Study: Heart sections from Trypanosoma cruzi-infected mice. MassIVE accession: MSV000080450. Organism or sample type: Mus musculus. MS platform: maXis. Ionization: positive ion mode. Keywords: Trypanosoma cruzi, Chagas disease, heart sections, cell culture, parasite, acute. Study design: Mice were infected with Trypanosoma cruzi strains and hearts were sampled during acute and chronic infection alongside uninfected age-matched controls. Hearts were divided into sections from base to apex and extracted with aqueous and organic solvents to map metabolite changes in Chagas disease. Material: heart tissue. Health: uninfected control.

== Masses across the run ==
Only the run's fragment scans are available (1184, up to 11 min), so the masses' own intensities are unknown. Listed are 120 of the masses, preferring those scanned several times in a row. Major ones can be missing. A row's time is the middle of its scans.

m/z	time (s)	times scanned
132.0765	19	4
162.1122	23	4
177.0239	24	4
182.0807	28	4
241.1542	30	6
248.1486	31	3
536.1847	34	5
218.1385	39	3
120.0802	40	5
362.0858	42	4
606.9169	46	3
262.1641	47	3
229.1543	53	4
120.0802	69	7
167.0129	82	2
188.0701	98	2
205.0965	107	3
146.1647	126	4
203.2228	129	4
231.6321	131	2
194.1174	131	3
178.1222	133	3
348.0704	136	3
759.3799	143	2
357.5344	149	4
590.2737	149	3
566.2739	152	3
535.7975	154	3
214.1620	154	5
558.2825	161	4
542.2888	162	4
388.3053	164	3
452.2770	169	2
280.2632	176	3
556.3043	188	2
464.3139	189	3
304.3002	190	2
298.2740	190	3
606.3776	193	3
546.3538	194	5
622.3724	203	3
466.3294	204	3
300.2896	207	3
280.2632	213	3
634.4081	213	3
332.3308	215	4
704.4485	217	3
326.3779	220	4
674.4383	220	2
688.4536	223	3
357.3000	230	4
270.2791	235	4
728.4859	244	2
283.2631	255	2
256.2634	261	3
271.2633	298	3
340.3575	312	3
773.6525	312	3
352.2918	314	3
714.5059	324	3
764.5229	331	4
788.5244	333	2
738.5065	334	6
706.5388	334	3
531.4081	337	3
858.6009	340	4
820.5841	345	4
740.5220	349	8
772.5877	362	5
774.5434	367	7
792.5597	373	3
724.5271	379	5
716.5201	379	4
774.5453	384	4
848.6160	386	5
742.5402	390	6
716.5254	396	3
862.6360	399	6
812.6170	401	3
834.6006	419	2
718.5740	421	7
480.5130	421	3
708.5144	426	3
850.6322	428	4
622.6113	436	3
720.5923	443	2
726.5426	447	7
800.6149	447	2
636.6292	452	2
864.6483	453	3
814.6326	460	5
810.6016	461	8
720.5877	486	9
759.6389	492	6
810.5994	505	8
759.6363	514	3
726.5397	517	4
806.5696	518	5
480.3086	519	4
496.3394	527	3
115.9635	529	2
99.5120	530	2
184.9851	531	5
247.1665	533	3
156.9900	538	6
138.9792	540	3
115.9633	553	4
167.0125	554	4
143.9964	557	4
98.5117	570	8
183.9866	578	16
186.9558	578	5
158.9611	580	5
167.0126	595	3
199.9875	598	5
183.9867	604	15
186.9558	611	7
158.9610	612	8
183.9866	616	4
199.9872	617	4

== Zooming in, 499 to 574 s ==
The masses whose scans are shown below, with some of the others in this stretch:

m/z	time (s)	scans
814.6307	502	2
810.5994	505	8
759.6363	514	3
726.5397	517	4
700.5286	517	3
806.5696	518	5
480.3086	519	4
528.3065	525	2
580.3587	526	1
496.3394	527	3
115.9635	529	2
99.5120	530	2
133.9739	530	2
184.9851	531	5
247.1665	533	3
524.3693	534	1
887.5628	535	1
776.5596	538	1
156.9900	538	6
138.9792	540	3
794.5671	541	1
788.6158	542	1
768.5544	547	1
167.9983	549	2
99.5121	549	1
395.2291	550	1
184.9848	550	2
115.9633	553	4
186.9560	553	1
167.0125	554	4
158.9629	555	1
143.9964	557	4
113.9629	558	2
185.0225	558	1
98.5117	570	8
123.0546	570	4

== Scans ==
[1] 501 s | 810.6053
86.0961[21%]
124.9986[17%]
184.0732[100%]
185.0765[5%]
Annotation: C46H85NO8P+; most likely C46H84NO8P as [M+H]+. No structure assigned. Class: Glycerophospholipids.
Assigned peaks: 86.0961 = C5H12N+

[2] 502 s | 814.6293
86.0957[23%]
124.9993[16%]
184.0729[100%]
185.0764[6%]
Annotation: Lipid: PC 38:2 (C46H88NO8P, [M+H]+). Sum composition; the individual chains are not resolved.
Assigned peaks: 86.0957 = C5H12N+

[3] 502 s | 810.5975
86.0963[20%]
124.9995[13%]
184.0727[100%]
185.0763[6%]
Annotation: phosphatidylcholine; PC 38:4; C46H84NO8P; [M+H]+. Sum composition; the individual chains are not resolved.
Assigned peaks: 86.0963 = C5H12N+

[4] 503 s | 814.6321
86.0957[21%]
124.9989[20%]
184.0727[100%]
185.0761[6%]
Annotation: Level 3: PC 38:2 | C46H88NO8P | [M+H]+.
Assigned peaks: 86.0957 = C5H12N+

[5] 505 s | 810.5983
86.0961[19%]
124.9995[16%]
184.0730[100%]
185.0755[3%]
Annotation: C46H85NO8P+; most likely C46H84NO8P as [M+H]+. No structure assigned. Class: Glycerophospholipids.
Assigned peaks: 86.0961 = C5H12N+

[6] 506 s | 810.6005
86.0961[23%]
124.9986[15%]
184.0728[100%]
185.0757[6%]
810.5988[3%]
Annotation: C46H85NO8P+; most likely C46H84NO8P as [M+H]+. No structure assigned. Class: Glycerophospholipids.
Assigned peaks: 810.5988 = precursor; 86.0961 = C5H12N+

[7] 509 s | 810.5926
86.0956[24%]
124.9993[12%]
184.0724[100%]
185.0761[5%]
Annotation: C46H85NO8P+; most likely C46H84NO8P as [M+H]+. No structure assigned. Class: Glycerophospholipids.
Assigned peaks: 86.0956 = C5H12N+

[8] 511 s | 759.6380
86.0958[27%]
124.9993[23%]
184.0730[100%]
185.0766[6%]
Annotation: Lipid: SM 38:1;O2 (C43H87N2O6P, [M+H]+).
Assigned peaks: 86.0958 = C5H12N+

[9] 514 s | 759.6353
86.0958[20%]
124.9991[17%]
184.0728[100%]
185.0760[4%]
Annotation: Level 3: SM 38:1;O2 | C43H87N2O6P | [M+H]+.
Assigned peaks: 86.0958 = C5H12N+

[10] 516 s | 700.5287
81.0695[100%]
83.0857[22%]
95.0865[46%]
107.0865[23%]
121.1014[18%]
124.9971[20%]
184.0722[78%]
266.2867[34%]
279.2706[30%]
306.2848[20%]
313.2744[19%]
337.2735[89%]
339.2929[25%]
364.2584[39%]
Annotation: Composition C39H75NO7P+; not identified further. Class: Glycerophospholipids.
Assigned peaks: 337.2735 = C21H37O3+; 121.1014 = C9H13+; 83.0857 = C6H11+; 81.0695 = C6H9+

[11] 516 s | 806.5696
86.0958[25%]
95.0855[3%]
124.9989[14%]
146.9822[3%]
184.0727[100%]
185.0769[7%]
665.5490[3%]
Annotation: [M+H]+ of PC 38:6, C46H80NO8P.
Assigned peaks: 86.0958 = C5H12N+

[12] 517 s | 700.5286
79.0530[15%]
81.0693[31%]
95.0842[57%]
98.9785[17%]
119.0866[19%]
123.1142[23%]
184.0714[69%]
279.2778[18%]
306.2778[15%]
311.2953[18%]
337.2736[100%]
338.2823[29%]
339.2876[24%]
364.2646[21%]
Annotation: Best ion formula, uncertain: C39H75NO7P+. Class: Glycerophospholipids.
Assigned peaks: 339.2876 = C21H39O3+; 337.2736 = C21H37O3+; 311.2953 = C20H39O2+; 306.2778 = C20H36NO+; 95.0842 = C7H11+; 81.0693 = C6H9+; 79.0530 = C6H7+

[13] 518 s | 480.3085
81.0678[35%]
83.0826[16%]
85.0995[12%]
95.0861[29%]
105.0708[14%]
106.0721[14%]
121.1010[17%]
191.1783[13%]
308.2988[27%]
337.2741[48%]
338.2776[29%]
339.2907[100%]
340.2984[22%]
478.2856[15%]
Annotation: [M+H]+ of LPE 18:1, C23H46NO7P (rule-based lipid annotation). The chain is known only by its carbons and double bonds.
Assigned peaks: 338.2776 = C17H41NO3P+; 337.2741 = C21H37O3+; 191.1783 = C14H23+; 121.1010 = C9H13+; 95.0861 = C7H11+; 85.0995 = C6H13+

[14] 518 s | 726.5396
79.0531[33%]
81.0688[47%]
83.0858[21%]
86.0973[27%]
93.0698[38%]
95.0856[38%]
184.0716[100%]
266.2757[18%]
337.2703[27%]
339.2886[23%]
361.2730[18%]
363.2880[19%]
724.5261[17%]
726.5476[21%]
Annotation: Composition C39H78NNaO7P+; not identified further. Class: Glycerophospholipids. Another ion of the same compound would help confirm this.
Assigned peaks: 361.2730 = C23H37O3+; 339.2886 = C21H39O3+; 95.0856 = C7H11+; 93.0698 = C7H9+; 86.0973 = C5H12N+; 83.0858 = C6H11+; 81.0688 = C6H9+; 79.0531 = C6H7+

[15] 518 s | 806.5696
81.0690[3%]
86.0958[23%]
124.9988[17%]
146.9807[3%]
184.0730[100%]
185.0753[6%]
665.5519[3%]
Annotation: [M+H]+ of PC 38:6, C46H80NO8P.
Assigned peaks: 86.0958 = C5H12N+

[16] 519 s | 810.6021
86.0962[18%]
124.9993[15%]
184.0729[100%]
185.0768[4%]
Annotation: phosphatidylcholine; PC 38:4; C46H84NO8P; [M+H]+.
Assigned peaks: 86.0962 = C5H12N+

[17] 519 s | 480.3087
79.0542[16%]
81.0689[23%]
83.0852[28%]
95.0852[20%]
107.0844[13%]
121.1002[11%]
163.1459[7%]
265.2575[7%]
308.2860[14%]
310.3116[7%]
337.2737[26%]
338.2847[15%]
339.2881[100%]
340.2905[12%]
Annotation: lysophosphatidylethanolamine; LPE 18:1; C23H46NO7P; [M+H]+.
Assigned peaks: 339.2881 = C21H39O3+; 337.2737 = C21H37O3+; 163.1459 = C12H19+; 121.1002 = C9H13+; 107.0844 = C8H11+; 95.0852 = C7H11+; 83.0852 = C6H11+; 81.0689 = C6H9+; 79.0542 = C6H7+

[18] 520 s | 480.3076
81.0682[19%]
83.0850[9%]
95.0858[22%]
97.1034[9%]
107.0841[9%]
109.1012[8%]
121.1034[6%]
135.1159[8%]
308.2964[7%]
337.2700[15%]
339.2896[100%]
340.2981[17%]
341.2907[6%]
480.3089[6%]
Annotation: lysophosphatidylethanolamine; LPE 18:1; C23H46NO7P; [M+H]+.
Assigned peaks: 480.3089 = precursor; 339.2896 = C21H39O3+; 337.2700 = C21H37O3+; 135.1159 = C10H15+; 109.1012 = C8H13+; 107.0841 = C8H11+; 95.0858 = C7H11+; 83.0850 = C6H11+; 81.0682 = C6H9+

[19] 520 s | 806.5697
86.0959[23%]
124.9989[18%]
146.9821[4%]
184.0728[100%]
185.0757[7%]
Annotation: [M+H]+ of PC 38:6, C46H80NO8P.
Assigned peaks: 86.0959 = C5H12N+

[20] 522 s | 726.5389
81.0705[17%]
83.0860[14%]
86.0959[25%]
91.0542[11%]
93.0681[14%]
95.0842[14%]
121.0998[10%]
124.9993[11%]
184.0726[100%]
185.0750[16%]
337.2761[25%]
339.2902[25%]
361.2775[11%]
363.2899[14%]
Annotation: Best ion formula, uncertain: C41H77NO7P+.
Assigned peaks: 121.0998 = C9H13+; 95.0842 = C7H11+; 93.0681 = C7H9+; 91.0542 = C7H7+; 86.0959 = C5H12N+; 83.0860 = C6H11+; 81.0705 = C6H9+

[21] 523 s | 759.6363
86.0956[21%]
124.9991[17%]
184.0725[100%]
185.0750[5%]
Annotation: SM 38:1;O2, C43H87N2O6P, [M+H]+; sphingomyelin by its class-specific fragments.
Assigned peaks: 86.0956 = C5H12N+

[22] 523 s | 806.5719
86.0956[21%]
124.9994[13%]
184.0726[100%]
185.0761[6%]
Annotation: [M+H]+ of PC 38:6, C46H80NO8P.
Assigned peaks: 86.0956 = C5H12N+

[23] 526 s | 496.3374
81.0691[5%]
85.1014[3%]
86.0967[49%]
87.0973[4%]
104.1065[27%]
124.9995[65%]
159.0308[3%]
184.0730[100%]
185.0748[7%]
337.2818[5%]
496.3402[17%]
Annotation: Level 3: LPC 16:0 | C24H50NO7P | [M+H]+.
Assigned peaks: 496.3402 = precursor; 104.1065 = C5H14NO+; 86.0967 = C5H12N+; 81.0691 = C6H9+

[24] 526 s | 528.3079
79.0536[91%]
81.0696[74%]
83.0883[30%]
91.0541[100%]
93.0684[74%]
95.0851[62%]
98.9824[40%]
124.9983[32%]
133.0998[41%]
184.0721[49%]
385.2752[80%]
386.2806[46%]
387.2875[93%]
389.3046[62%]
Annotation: Composition C27H47NO7P+; not identified further. Class: Glycerophospholipids.
Assigned peaks: 389.3046 = C25H41O3+; 387.2875 = C25H39O3+; 386.2806 = C21H41NO3P+; 133.0998 = C10H13+; 98.9824 = H4O4P+; 95.0851 = C7H11+; 93.0684 = C7H9+; 91.0541 = C7H7+; 81.0696 = C6H9+; 79.0536 = C6H7+

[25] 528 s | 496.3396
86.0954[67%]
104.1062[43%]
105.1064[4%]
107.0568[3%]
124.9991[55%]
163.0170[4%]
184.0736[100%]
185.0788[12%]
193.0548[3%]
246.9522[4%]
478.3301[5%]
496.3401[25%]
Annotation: [M+H]+ of LPC 16:0, C24H50NO7P (rule-based lipid annotation).
Assigned peaks: 496.3401 = precursor; 478.3301 = C24H49NO6P+ (loss of H2O); 104.1062 = C5H14NO+; 86.0954 = C5H12N+

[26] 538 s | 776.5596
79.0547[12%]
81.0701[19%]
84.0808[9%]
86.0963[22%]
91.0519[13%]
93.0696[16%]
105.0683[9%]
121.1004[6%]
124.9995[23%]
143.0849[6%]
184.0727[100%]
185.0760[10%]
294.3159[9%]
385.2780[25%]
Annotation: Composition C45H79NO7P+; not identified further. Class: Glycerophospholipids.
Assigned peaks: 294.3159 = C20H40N+; 143.0849 = C11H11+; 121.1004 = C9H13+; 105.0683 = C8H9+; 93.0696 = C7H9+; 86.0963 = C5H12N+; 84.0808 = C5H10N+; 81.0701 = C6H9+; 79.0547 = C6H7+

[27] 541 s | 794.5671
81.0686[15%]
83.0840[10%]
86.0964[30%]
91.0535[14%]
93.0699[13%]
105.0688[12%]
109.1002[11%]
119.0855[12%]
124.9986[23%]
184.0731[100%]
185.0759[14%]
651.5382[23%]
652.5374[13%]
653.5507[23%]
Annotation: Composition C45H81NO8P+; not identified further. Class: Glycerophospholipids.
Assigned peaks: 653.5507 = C43H73O4+; 652.5374 = C39H75NO4P+; 119.0855 = C9H11+; 109.1002 = C8H13+; 105.0688 = C8H9+; 93.0699 = C7H9+; 91.0535 = C7H7+; 86.0964 = C5H12N+; 83.0840 = C6H11+; 81.0686 = C6H9+

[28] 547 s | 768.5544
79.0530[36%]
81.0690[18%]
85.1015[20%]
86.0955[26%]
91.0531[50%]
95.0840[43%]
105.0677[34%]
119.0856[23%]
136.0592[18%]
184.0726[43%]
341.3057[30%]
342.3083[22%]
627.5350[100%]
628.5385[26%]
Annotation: Composition C43H79NO8P+; not identified further. Class: Glycerophospholipids.
Assigned peaks: 627.5350 = C41H71O4+; 136.0592 = C4H10NO4+; 119.0856 = C9H11+; 95.0840 = C7H11+; 91.0531 = C7H7+; 86.0955 = C5H12N+; 85.1015 = C6H13+; 81.0690 = C6H9+; 79.0530 = C6H7+

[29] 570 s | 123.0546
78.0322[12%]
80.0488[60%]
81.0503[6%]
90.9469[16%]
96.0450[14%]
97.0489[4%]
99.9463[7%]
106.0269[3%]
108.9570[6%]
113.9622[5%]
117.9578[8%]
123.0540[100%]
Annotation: [M+H]+ of C6H6N2O: Nicotinamide, NC(=O)c1cccnc1. Class: Pyridines and derivatives.
Ranked candidates for C6H6N2O [M+H]+: 95% Nicotinamide, NC(=O)c1cccnc1; 5% none of these
Assigned peaks: 123.0540 = precursor; 106.0269 = C6H4NO+ (loss of NH3); 96.0450 = C5H6NO+ (loss of HCN); 80.0488 = C5H6N+ (loss of HNCO); 78.0322 = C5H4N+ (loss of CH3NO)

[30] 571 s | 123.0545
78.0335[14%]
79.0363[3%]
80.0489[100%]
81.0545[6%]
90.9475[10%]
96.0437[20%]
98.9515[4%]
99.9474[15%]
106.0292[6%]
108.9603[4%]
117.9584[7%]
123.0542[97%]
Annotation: [M+H]+ of C6H6N2O: Nicotinamide, NC(=O)c1cccnc1. Class: Pyridines and derivatives.
Ranked candidates for C6H6N2O [M+H]+: 96% Nicotinamide, NC(=O)c1cccnc1; 4% none of these
Assigned peaks: 123.0542 = precursor; 106.0292 = C6H4NO+ (loss of NH3); 96.0437 = C5H6NO+ (loss of HCN); 80.0489 = C5H6N+ (loss of HNCO); 78.0335 = C5H4N+ (loss of CH3NO)

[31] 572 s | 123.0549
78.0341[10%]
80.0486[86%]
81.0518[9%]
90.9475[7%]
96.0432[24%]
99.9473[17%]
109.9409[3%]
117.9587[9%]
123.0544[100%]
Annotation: [M+H]+ of C6H6N2O: Nicotinamide, NC(=O)c1cccnc1. Class: Pyridines and derivatives.
Ranked candidates for C6H6N2O [M+H]+: 95% Nicotinamide, NC(=O)c1cccnc1; 5% none of these
Assigned peaks: 123.0544 = precursor; 96.0432 = C5H6NO+ (loss of HCN); 80.0486 = C5H6N+ (loss of HNCO); 78.0341 = C5H4N+ (loss of CH3NO)

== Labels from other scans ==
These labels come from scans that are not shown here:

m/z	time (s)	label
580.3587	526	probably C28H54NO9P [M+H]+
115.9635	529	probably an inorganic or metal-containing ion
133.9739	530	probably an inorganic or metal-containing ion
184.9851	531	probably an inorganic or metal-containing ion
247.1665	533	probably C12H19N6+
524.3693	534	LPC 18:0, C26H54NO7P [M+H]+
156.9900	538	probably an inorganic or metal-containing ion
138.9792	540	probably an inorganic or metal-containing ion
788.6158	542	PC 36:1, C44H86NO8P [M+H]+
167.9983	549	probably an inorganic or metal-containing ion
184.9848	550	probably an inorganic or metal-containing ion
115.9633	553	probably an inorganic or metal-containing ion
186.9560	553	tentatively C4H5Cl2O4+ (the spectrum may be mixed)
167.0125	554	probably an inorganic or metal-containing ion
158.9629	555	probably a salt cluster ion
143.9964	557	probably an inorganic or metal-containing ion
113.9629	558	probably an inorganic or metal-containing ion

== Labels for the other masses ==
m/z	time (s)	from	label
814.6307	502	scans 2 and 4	PC 38:2, C46H88NO8P [M+H]+
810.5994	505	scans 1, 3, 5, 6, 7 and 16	PC 38:4, C46H84NO8P [M+H]+
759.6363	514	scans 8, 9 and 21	SM 38:1;O2, C43H87N2O6P [M+H]+
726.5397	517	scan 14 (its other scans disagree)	probably C39H78NNaO7P+
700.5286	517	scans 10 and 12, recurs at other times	C39H75NO7P+ (perhaps background, or a peak's tail)
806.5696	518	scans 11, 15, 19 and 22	PC 38:6, C46H80NO8P [M+H]+
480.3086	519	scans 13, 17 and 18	LPE 18:1, C23H46NO7P [M+H]+
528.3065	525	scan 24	C27H47NO7P+
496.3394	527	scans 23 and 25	LPC 16:0, C24H50NO7P [M+H]+
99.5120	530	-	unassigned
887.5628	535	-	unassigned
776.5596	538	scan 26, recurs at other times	C45H79NO7P+ (perhaps background, or a peak's tail)
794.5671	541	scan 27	C45H81NO8P+
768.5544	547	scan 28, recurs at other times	C43H79NO8P+ (perhaps background, or a peak's tail)
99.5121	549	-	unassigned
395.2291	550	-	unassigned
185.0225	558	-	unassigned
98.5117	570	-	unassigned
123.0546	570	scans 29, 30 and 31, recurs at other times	Nicotinamide, C6H6N2O [M+H]+ (perhaps background, or a peak's tail)